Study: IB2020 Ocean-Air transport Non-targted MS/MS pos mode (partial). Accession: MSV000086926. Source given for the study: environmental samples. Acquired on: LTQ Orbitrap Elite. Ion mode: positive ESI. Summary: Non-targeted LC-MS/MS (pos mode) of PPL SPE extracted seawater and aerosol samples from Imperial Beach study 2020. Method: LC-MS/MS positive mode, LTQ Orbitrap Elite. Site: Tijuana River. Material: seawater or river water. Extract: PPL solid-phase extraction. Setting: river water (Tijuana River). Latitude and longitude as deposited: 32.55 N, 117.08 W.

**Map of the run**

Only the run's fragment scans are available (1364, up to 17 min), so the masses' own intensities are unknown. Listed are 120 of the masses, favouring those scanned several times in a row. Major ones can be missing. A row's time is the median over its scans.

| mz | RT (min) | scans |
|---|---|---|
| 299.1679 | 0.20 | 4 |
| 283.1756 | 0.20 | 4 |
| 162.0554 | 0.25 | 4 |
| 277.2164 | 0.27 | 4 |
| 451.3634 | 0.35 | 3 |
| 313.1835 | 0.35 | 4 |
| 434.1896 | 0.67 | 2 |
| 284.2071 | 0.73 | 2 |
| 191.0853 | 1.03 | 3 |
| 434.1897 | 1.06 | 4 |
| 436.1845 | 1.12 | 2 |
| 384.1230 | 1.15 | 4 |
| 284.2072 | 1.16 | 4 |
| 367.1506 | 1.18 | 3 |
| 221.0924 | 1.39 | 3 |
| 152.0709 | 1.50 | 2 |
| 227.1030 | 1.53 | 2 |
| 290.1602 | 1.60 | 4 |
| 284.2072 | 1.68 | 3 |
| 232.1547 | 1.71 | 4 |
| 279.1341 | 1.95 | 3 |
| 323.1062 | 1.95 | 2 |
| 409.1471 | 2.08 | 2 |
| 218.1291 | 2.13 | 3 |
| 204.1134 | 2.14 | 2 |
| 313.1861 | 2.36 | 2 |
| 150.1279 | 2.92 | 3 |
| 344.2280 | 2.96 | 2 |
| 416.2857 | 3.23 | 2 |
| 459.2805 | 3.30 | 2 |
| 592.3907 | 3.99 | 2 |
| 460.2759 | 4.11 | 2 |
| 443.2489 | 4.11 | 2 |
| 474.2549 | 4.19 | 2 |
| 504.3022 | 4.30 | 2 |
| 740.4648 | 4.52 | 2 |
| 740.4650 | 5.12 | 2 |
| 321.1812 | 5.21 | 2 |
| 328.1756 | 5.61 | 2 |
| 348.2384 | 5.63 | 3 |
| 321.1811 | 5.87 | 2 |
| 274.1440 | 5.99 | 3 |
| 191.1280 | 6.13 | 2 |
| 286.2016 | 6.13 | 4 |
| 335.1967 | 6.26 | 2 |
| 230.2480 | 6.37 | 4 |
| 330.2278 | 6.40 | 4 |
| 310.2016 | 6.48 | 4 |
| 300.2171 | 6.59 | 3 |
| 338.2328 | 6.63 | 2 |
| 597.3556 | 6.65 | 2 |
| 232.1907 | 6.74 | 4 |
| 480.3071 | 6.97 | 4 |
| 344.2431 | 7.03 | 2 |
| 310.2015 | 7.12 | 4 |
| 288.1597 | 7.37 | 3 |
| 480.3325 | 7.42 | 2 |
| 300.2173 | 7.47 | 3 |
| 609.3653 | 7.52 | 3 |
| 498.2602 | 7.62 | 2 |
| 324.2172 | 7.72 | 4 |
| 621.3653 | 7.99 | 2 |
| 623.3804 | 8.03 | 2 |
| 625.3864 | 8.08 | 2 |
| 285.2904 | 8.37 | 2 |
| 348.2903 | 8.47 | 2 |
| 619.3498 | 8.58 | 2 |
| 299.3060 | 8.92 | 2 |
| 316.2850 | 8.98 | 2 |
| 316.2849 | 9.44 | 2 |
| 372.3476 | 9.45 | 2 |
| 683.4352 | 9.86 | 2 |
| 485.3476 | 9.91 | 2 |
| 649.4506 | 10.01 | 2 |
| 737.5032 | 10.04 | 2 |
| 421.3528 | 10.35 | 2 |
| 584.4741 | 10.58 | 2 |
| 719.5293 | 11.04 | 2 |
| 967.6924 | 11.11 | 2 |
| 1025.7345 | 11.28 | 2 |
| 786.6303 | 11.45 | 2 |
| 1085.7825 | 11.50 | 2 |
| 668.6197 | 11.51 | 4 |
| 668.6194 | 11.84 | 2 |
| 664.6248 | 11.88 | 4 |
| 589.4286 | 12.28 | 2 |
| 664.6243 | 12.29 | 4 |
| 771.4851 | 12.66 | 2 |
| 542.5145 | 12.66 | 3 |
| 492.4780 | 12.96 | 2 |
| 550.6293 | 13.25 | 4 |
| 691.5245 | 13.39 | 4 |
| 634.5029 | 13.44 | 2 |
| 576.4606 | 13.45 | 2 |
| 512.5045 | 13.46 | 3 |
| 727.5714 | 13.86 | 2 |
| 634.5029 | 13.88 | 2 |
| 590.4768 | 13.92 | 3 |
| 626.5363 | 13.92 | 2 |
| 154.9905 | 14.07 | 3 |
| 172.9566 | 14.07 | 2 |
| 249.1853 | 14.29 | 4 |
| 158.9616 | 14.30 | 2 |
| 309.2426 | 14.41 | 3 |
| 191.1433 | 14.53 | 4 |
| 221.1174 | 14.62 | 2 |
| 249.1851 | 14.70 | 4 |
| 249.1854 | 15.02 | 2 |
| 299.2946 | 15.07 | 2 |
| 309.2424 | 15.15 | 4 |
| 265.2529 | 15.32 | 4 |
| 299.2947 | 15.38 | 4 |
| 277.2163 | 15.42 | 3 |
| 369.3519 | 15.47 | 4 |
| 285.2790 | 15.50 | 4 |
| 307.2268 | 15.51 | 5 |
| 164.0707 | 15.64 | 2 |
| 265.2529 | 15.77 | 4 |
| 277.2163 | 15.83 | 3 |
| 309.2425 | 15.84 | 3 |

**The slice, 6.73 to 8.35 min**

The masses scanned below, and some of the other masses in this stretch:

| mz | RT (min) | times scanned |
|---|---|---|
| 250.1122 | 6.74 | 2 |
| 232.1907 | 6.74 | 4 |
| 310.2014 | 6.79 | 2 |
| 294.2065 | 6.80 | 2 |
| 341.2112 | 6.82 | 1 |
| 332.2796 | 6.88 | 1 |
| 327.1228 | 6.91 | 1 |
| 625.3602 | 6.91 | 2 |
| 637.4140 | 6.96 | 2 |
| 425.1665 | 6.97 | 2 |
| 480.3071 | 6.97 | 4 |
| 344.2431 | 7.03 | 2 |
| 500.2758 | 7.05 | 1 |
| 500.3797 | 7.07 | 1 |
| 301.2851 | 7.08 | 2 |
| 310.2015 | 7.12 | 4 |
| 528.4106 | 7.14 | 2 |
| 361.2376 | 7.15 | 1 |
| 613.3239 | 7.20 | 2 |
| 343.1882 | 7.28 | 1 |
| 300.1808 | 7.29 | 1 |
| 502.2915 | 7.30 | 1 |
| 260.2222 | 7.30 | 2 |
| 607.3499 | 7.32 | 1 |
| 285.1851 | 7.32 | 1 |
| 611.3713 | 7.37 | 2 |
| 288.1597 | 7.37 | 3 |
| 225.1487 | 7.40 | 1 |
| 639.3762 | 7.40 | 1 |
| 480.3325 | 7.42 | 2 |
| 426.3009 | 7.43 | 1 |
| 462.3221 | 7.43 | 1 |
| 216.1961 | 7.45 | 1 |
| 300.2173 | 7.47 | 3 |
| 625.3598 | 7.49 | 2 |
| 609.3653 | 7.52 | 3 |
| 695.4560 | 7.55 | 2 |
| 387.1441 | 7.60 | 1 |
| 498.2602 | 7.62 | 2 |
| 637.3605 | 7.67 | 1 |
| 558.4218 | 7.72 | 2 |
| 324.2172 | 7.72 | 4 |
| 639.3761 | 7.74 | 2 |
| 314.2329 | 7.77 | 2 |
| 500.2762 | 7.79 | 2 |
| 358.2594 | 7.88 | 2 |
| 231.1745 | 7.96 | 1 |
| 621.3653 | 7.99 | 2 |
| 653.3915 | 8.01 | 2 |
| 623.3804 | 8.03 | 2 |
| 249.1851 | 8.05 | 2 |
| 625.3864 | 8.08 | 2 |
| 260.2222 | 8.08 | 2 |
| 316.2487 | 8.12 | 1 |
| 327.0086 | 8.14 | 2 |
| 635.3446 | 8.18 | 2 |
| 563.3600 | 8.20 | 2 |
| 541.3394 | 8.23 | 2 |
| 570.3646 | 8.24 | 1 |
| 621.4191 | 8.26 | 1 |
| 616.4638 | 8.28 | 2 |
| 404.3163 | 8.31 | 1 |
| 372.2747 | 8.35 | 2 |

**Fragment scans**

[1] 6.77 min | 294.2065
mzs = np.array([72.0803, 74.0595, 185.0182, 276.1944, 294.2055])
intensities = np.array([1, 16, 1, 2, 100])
Ion C17H28NO3+, likely [M+H]+ of C17H27NO3; structure open.
Assigned peaks: 294.2055 = C17H28NO3+ precursor; 276.1944 = C17H26NO2+ (H2O lost); 74.0595 = C3H8NO+; 72.0803 = C4H10N+

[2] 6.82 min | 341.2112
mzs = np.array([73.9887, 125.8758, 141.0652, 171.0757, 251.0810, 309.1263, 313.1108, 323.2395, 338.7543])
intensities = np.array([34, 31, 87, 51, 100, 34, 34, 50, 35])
Composition C22H29O3+; not identified further. A better scan would help confirm this.

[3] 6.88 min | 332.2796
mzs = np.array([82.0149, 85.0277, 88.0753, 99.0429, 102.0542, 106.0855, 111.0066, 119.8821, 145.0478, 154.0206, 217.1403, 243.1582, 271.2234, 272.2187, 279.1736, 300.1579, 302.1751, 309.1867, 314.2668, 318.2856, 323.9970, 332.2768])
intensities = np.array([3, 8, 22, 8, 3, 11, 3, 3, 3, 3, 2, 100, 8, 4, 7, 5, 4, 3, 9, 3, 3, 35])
Composition C18H38NO4+; not identified further. A better scan would help confirm this.

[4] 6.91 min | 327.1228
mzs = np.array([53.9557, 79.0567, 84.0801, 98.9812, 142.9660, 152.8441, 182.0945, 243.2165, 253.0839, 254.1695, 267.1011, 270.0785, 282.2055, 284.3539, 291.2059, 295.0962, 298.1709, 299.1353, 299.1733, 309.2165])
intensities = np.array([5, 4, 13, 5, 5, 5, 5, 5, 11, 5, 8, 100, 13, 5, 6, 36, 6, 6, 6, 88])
Losses from the precursor: CH4O to 295.0962. Small ions: 84.0801 C5H10N+. No confident formula. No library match.

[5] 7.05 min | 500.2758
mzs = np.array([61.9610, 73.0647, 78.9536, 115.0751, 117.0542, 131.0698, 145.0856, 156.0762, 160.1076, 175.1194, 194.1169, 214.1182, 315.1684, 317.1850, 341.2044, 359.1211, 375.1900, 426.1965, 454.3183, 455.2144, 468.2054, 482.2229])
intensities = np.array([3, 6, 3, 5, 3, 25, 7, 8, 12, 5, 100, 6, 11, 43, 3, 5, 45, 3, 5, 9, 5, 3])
Small ions: 160.1076 C6H14N3O2+, 156.0762 C6H10N3O2+, 145.0856 C7H13O3+, 131.0698 C6H11O3+, 73.0647 C4H9O+. Ranked ion formulas (unconfirmed): C27H38N3O6+ 0.34. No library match.

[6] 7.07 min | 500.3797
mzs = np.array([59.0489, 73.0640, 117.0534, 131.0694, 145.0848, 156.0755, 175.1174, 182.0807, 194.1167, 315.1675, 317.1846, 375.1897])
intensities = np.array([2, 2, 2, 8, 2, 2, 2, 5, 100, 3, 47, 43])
Composition C24H54NO9+; not identified further. Likely class: Organooxygen compounds. A better scan would help confirm this.
Assigned peaks: 194.1167 = C11H16NO2+; 182.0807 = C9H12NO3+; 131.0694 = C6H11O3+

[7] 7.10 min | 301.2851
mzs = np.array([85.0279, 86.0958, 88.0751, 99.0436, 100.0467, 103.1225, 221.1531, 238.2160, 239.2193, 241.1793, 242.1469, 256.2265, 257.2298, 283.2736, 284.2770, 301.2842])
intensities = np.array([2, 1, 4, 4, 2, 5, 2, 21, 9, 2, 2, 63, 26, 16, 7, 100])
Ion C17H37N2O2+, likely [M+H]+ of C17H36N2O2; structure open.
Assigned peaks: 301.2842 = C17H37N2O2+ precursor; 283.2736 = C17H35N2O+ (H2O lost); 256.2265 = C15H30NO2+ (C2H7N lost); 238.2160 = C15H28NO+; 103.1225 = C5H15N2+; 99.0436 = C5H7O2+; 88.0751 = C4H10NO+

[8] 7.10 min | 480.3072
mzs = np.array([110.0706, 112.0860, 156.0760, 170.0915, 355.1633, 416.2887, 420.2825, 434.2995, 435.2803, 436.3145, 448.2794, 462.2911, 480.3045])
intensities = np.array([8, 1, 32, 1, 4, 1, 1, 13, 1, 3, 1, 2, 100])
Ion C25H42N3O6+, likely [M+H]+ of C25H41N3O6; structure open.
Assigned peaks: 480.3045 = C25H42N3O6+ precursor; 436.3145 = C24H42N3O4+ (CO2 lost); 434.2995 = C24H40N3O4+ (CH2O2 lost); 156.0760 = C6H10N3O2+; 112.0860 = C5H10N3+; 110.0706 = C5H8N3+

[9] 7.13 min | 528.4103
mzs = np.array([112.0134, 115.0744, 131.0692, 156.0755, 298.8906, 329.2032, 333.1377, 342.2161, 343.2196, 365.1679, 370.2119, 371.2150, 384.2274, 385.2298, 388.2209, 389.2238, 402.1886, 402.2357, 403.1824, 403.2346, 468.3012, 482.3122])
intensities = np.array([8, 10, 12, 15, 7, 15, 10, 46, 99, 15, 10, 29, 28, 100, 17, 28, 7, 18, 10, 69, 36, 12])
Ion C26H58NO9+, likely [M+NH4]+ of C26H54O9; structure open.

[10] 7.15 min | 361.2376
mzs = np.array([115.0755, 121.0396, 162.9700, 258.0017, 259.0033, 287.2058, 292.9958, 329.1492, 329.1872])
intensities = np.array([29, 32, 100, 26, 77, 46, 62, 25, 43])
Composition C22H33O4+; not identified further. A better scan would help confirm this.

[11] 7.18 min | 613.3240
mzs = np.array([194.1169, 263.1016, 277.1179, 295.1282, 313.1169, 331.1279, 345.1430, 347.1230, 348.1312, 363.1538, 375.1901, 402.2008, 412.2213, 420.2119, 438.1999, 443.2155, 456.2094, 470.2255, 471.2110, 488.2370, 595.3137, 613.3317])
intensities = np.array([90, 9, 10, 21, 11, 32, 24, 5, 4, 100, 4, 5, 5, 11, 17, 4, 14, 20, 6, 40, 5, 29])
Ion C32H45N4O8+, likely [M+H]+ of C32H44N4O8; structure open.
Assigned peaks: 488.2370 = C25H34N3O7+; 471.2110 = C25H31N2O7+; 470.2255 = C25H32N3O6+; 438.1999 = C24H28N3O5+; 420.2119 = C21H30N3O6+; 412.2213 = C23H30N3O4+; 402.2008 = C21H28N3O5+; 363.1538 = C18H23N2O6+; 347.1230 = C17H19N2O6+; 345.1430 = C18H21N2O5+; 331.1279 = C17H19N2O5+; 313.1169 = C17H17N2O4+; 295.1282 = C14H19N2O5+; 277.1179 = C14H17N2O4+; 263.1016 = C13H15N2O4+; 194.1169 = C11H16NO2+

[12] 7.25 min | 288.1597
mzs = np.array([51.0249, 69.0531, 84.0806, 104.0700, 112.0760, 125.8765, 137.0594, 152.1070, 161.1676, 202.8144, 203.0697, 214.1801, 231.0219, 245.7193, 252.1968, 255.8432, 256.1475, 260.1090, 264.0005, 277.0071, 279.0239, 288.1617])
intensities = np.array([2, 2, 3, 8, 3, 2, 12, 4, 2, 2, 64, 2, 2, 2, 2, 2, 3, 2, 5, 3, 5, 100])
Tentatively Feruperin, COc1cc(C=CC=CC(=O)N2CCCCC2)ccc1O (C17H21NO3, [M+H]+). Likely class: Phenols. A better scan would help confirm this.
Ranked candidates for C17H21NO3 [M+H]+: Feruperin, COc1cc(C=CC=CC(=O)N2CCCCC2)ccc1O, p=0.59; COc1ccc(C=CC=CC(=O)N2CCCCC2)cc1O (in silico), p=0.03; none of these, p=0.38
Assigned peaks: 288.1617 = C17H22NO3+ precursor; 203.0697 = C12H11O3+ (C5H11N lost); 152.1070 = C9H14NO+; 137.0594 = C8H9O2+; 112.0760 = C6H10NO+; 104.0700 = C4H10NO2+; 84.0806 = C5H10N+

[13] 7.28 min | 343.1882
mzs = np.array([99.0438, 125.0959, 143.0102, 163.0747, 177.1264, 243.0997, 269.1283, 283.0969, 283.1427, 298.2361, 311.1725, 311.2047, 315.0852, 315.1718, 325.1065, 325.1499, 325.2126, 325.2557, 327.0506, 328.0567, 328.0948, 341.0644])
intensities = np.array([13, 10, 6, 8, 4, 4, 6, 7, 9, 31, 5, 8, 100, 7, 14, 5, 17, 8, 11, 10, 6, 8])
Tentative composition C14H32O7P+. A better scan would help confirm this.

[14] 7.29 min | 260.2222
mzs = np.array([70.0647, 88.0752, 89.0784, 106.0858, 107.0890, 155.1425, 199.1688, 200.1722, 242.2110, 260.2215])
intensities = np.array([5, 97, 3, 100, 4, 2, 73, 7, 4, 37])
[M+H]+ of C14H29NO3, probably N,N-bis(2-hydroxyethyl)decanamide, CCCCCCCCCC(=O)N(CCO)CCO. Likely class: Fatty Acyls.
Ranked candidates for C14H29NO3 [M+H]+: N,N-bis(2-hydroxyethyl)decanamide, CCCCCCCCCC(=O)N(CCO)CCO, p=0.77; none of these, p=0.23
Assigned peaks: 260.2215 = C14H30NO3+ precursor; 242.2110 = C14H28NO2+ (H2O lost); 199.1688 = C12H23O2+ (C2H7NO lost); 106.0858 = C4H12NO2+; 88.0752 = C4H10NO+; 70.0647 = C4H8N+

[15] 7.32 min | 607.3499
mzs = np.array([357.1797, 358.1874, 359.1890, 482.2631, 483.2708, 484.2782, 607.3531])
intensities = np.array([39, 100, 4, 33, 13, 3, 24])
Tentative composition C34H47N4O6+.
Ranked candidates for C34H46N4O6 [M+H]+: CCC1=C(C)C(Cc2[nH]c(C=C3N=C(CC4NC(=O)C(C)C4CC)C(C)=C3CCC(=O)O)c(CCC(=O)OC)c2C)NC1=O (in silico), p=0.14; CCC1=C(C)C(Cc2[nH]c(C=C3N=C(CC4NC(=O)C(C)C4CC)C(C)=C3CCC(=O)OC)c(CCC(=O)O)c2C)NC1=O (in silico), p=0.03; none of these, p=0.83
Assigned peaks: 607.3531 = C34H47N4O6+ precursor; 482.2631 = C27H36N3O5+; 358.1874 = C20H26N2O4+•; 357.1797 = C20H25N2O4+

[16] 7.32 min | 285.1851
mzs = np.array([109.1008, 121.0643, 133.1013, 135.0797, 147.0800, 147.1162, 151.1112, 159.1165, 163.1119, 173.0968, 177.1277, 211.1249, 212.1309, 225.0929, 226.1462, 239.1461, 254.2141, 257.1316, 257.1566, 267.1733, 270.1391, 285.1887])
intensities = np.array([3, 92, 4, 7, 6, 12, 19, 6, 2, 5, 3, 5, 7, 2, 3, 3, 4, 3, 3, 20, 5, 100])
[M+H]+ of C19H24O2, probably Androsta-1,4-Dien-3,17-Dione, CC12C=CC(=O)C=C1CCC1C2CCC2(C)C(=O)CCC12. Likely class: Steroids and steroid derivatives.
Ranked candidates for C19H24O2 [M+H]+: Androsta-1,4-Dien-3,17-Dione, CC12C=CC(=O)C=C1CCC1C2CCC2(C)C(=O)CCC12, p=0.73; CC12CCC3C(CCC4=CC(=O)C=CC43C)C1CC(=O)C2, p=0.10; none of these, p=0.17
Assigned peaks: 267.1733 = C19H23O+ (H2O lost); 159.1165 = C12H15+; 151.1112 = C10H15O+; 147.1162 = C11H15+; 147.0800 = C10H11O+; 135.0797 = C9H11O+; 133.1013 = C10H13+; 121.0643 = C8H9O+

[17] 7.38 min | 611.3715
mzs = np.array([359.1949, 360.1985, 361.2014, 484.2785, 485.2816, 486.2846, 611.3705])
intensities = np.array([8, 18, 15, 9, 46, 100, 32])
Tentative composition C34H49N4O6+. The selected precursor is its M+2 isotope peak.

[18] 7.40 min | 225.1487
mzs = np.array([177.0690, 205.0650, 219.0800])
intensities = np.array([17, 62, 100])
Composition C13H21O3+; not identified further. A better scan would help confirm this.

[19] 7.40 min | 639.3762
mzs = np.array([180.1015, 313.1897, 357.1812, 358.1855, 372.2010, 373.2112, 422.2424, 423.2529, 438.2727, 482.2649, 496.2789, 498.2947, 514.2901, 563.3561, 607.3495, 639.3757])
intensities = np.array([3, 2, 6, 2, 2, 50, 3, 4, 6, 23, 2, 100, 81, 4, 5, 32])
Ion C35H51N4O7+, likely [M+H]+ of C35H50N4O7; structure open. A better scan would help confirm this.
Assigned peaks: 639.3757 = C35H51N4O7+ precursor; 563.3561 = C33H47N4O4+ (C2H4O3 lost); 514.2901 = C28H40N3O6+; 498.2947 = C28H40N3O5+; 482.2649 = C29H38O6+•; 438.2727 = C26H36N3O3+; 373.2112 = C21H29N2O4+

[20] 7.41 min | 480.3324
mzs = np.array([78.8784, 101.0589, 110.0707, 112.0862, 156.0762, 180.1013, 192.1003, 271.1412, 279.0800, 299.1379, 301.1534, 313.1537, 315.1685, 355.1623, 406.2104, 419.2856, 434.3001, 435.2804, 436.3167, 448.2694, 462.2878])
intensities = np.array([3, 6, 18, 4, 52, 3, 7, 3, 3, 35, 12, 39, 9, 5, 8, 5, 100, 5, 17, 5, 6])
Composition C27H46NO6+; not identified further. A better scan would help confirm this.

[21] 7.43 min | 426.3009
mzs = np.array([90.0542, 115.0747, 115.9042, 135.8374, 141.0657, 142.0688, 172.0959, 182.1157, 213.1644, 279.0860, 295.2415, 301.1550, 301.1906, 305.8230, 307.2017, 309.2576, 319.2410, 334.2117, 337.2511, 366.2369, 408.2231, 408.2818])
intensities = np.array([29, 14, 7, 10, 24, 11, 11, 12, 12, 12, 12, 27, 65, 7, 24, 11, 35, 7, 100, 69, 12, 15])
Tentative composition C27H40NO3+.

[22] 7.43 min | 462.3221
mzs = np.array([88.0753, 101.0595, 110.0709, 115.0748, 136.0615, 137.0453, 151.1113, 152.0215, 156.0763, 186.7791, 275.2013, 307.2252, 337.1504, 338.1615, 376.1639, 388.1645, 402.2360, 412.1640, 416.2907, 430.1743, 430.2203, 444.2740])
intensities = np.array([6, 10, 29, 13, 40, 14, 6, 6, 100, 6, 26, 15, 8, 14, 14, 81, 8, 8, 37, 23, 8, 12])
Tentative composition C27H44NO5+. A better scan would help confirm this.

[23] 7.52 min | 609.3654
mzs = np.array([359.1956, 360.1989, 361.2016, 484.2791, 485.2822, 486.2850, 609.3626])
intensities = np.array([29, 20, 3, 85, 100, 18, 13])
Tentative composition C34H49N4O6+. Likely class: Tetrapyrroles and derivatives.
Assigned peaks: 609.3626 = C34H49N4O6+ precursor; 484.2791 = C27H38N3O5+; 360.1989 = C15H28N4O6+•; 359.1956 = C20H27N2O4+

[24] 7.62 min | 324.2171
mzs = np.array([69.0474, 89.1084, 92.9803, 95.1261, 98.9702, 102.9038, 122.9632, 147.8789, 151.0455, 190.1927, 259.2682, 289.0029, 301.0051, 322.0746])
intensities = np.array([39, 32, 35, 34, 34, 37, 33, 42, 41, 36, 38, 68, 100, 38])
Composition C18H30NO4+; not identified further. A better scan would help confirm this.

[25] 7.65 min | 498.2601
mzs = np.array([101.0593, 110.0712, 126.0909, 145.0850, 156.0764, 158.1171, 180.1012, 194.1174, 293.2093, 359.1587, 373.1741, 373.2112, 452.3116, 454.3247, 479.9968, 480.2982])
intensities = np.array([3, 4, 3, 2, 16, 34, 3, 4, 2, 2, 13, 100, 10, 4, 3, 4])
Ion C27H36N3O6+, likely [M+H]+ of C27H35N3O6; structure open. A better scan would help confirm this.
Assigned peaks: 373.2112 = C21H29N2O4+; 373.1741 = C20H25N2O5+; 158.1171 = C8H16NO2+; 156.0764 = C6H10N3O2+

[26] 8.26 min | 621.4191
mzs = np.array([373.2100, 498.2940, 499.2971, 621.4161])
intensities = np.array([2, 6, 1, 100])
Composition C30H62NaO11+; not identified further. This ion alone may not settle the call.

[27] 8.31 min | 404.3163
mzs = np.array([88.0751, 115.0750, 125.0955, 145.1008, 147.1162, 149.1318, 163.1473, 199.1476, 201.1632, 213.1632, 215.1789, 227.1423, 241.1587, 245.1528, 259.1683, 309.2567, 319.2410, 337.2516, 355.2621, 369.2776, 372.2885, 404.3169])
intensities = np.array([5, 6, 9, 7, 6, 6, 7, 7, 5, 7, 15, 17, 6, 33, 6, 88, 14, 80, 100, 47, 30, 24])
[M+H]+ of C25H41NO3; a weak lead is COC(=O)CCC(C)C1CCC2C3CCC4CC(N)CCC4(C)C3CC(=O)C12C or something close to it. Likely class: Steroids and steroid derivatives.
Ranked candidates: COC(=O)CCC(C)C1CCC2C3CCC4CC(N)CCC4(C)C3CC(=O)C12C as [M+H]+, p=0.37; COC(=O)CCC(C)C1CCC2C3CCC4CCCCC4(C)C3=CC(=O)C12C as [M+NH4]+, p=0.09; none of these, p=0.54
Assigned peaks: 404.3169 = C25H42NO3+ precursor; 372.2885 = C24H38NO2+ (CH4O lost); 369.2776 = C25H37O2+ (H2O + NH3 lost); 355.2621 = C24H35O2+; 337.2516 = C24H33O+; 319.2410 = C24H31+; 309.2567 = C23H33+; 259.1683 = C17H23O2+; 245.1528 = C16H21O2+; 215.1789 = C16H23+; 213.1632 = C16H21+; 201.1632 = C15H21+; 199.1476 = C15H19+; 163.1473 = C12H19+; 149.1318 = C11H17+; 147.1162 = C11H15+; 145.1008 = C11H13+; 125.0955 = C8H13O+; 115.0750 = C6H11O2+; 88.0751 = C4H10NO+

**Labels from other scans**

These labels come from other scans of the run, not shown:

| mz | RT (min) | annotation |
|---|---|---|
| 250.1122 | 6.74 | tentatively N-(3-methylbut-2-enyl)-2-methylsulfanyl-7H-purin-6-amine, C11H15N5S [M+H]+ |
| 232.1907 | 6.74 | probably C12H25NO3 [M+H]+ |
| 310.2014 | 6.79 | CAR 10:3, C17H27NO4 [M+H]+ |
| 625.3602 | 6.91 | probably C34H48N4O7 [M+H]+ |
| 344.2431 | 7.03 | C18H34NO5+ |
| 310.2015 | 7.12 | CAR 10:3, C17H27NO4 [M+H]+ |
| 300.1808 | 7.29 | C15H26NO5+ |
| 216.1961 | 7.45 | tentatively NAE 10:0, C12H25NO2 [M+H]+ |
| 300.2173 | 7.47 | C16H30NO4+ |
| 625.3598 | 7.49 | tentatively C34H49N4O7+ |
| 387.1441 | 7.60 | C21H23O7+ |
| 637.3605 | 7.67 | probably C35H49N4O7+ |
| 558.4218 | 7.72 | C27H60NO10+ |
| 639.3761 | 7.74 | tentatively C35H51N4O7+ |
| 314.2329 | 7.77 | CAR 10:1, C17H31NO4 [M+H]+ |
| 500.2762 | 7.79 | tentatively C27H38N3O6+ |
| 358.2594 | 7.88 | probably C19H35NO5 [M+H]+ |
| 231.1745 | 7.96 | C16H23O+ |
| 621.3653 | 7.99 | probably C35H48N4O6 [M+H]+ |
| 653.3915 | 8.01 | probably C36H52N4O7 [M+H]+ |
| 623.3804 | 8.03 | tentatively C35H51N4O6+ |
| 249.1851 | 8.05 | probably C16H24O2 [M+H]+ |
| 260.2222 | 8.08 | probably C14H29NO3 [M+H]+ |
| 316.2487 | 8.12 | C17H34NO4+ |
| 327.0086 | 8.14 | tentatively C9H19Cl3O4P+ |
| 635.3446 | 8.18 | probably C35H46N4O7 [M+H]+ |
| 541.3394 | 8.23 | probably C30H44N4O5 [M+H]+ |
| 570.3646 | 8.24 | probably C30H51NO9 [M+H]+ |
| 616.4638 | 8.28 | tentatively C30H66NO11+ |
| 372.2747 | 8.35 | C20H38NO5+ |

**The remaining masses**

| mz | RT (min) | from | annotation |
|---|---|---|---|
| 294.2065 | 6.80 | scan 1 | probably C17H27NO3 [M+H]+ |
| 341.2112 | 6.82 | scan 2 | probably C22H29O3+ |
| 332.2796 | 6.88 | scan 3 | probably C18H38NO4+ |
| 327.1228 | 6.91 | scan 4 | unknown |
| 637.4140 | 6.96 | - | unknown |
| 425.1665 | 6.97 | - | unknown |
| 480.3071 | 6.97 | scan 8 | probably C25H41N3O6 [M+H]+ |
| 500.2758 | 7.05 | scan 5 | unknown |
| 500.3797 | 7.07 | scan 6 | probably C24H54NO9+ |
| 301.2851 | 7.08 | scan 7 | probably C17H36N2O2 [M+H]+ |
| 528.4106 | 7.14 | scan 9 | probably C26H54O9 [M+NH4]+ |
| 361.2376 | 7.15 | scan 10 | probably C22H33O4+ |
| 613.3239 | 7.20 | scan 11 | probably C32H44N4O8 [M+H]+ |
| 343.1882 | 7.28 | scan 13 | tentatively C14H32O7P+ |
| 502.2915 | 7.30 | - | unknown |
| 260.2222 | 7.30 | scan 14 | likely N,N-bis(2-hydroxyethyl)decanamide, C14H29NO3 [M+H]+, usually a lab contaminant |
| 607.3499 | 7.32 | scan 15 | tentatively C34H47N4O6+ |
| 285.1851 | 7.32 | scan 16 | likely Androsta-1,4-Dien-3,17-Dione, C19H24O2 [M+H]+ |
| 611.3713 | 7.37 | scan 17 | perhaps an isotope peak of C34H49N4O6+ |
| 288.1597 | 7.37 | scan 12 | tentatively Feruperin, C17H21NO3 [M+H]+ |
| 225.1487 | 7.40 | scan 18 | probably C13H21O3+ |
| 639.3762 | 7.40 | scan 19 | probably C35H50N4O7 [M+H]+ |
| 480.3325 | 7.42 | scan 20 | probably C27H46NO6+ |
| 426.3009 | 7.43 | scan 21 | tentatively C27H40NO3+ |
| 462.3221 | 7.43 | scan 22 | tentatively C27H44NO5+ |
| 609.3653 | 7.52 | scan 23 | tentatively C34H49N4O6+ |
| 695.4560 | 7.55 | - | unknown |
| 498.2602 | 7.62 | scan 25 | probably C27H35N3O6 [M+H]+ |
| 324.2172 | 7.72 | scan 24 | probably C18H30NO4+ |
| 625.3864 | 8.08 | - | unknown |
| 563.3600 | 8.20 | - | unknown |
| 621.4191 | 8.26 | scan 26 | probably C30H62NaO11+ |
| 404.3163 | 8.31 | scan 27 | tentatively COC(=O)CCC(C)C1CCC2C3CCC4CC(N)CCC4(C)C3CC(=O)C12C or an isomer, C25H41NO3 [M+H]+ |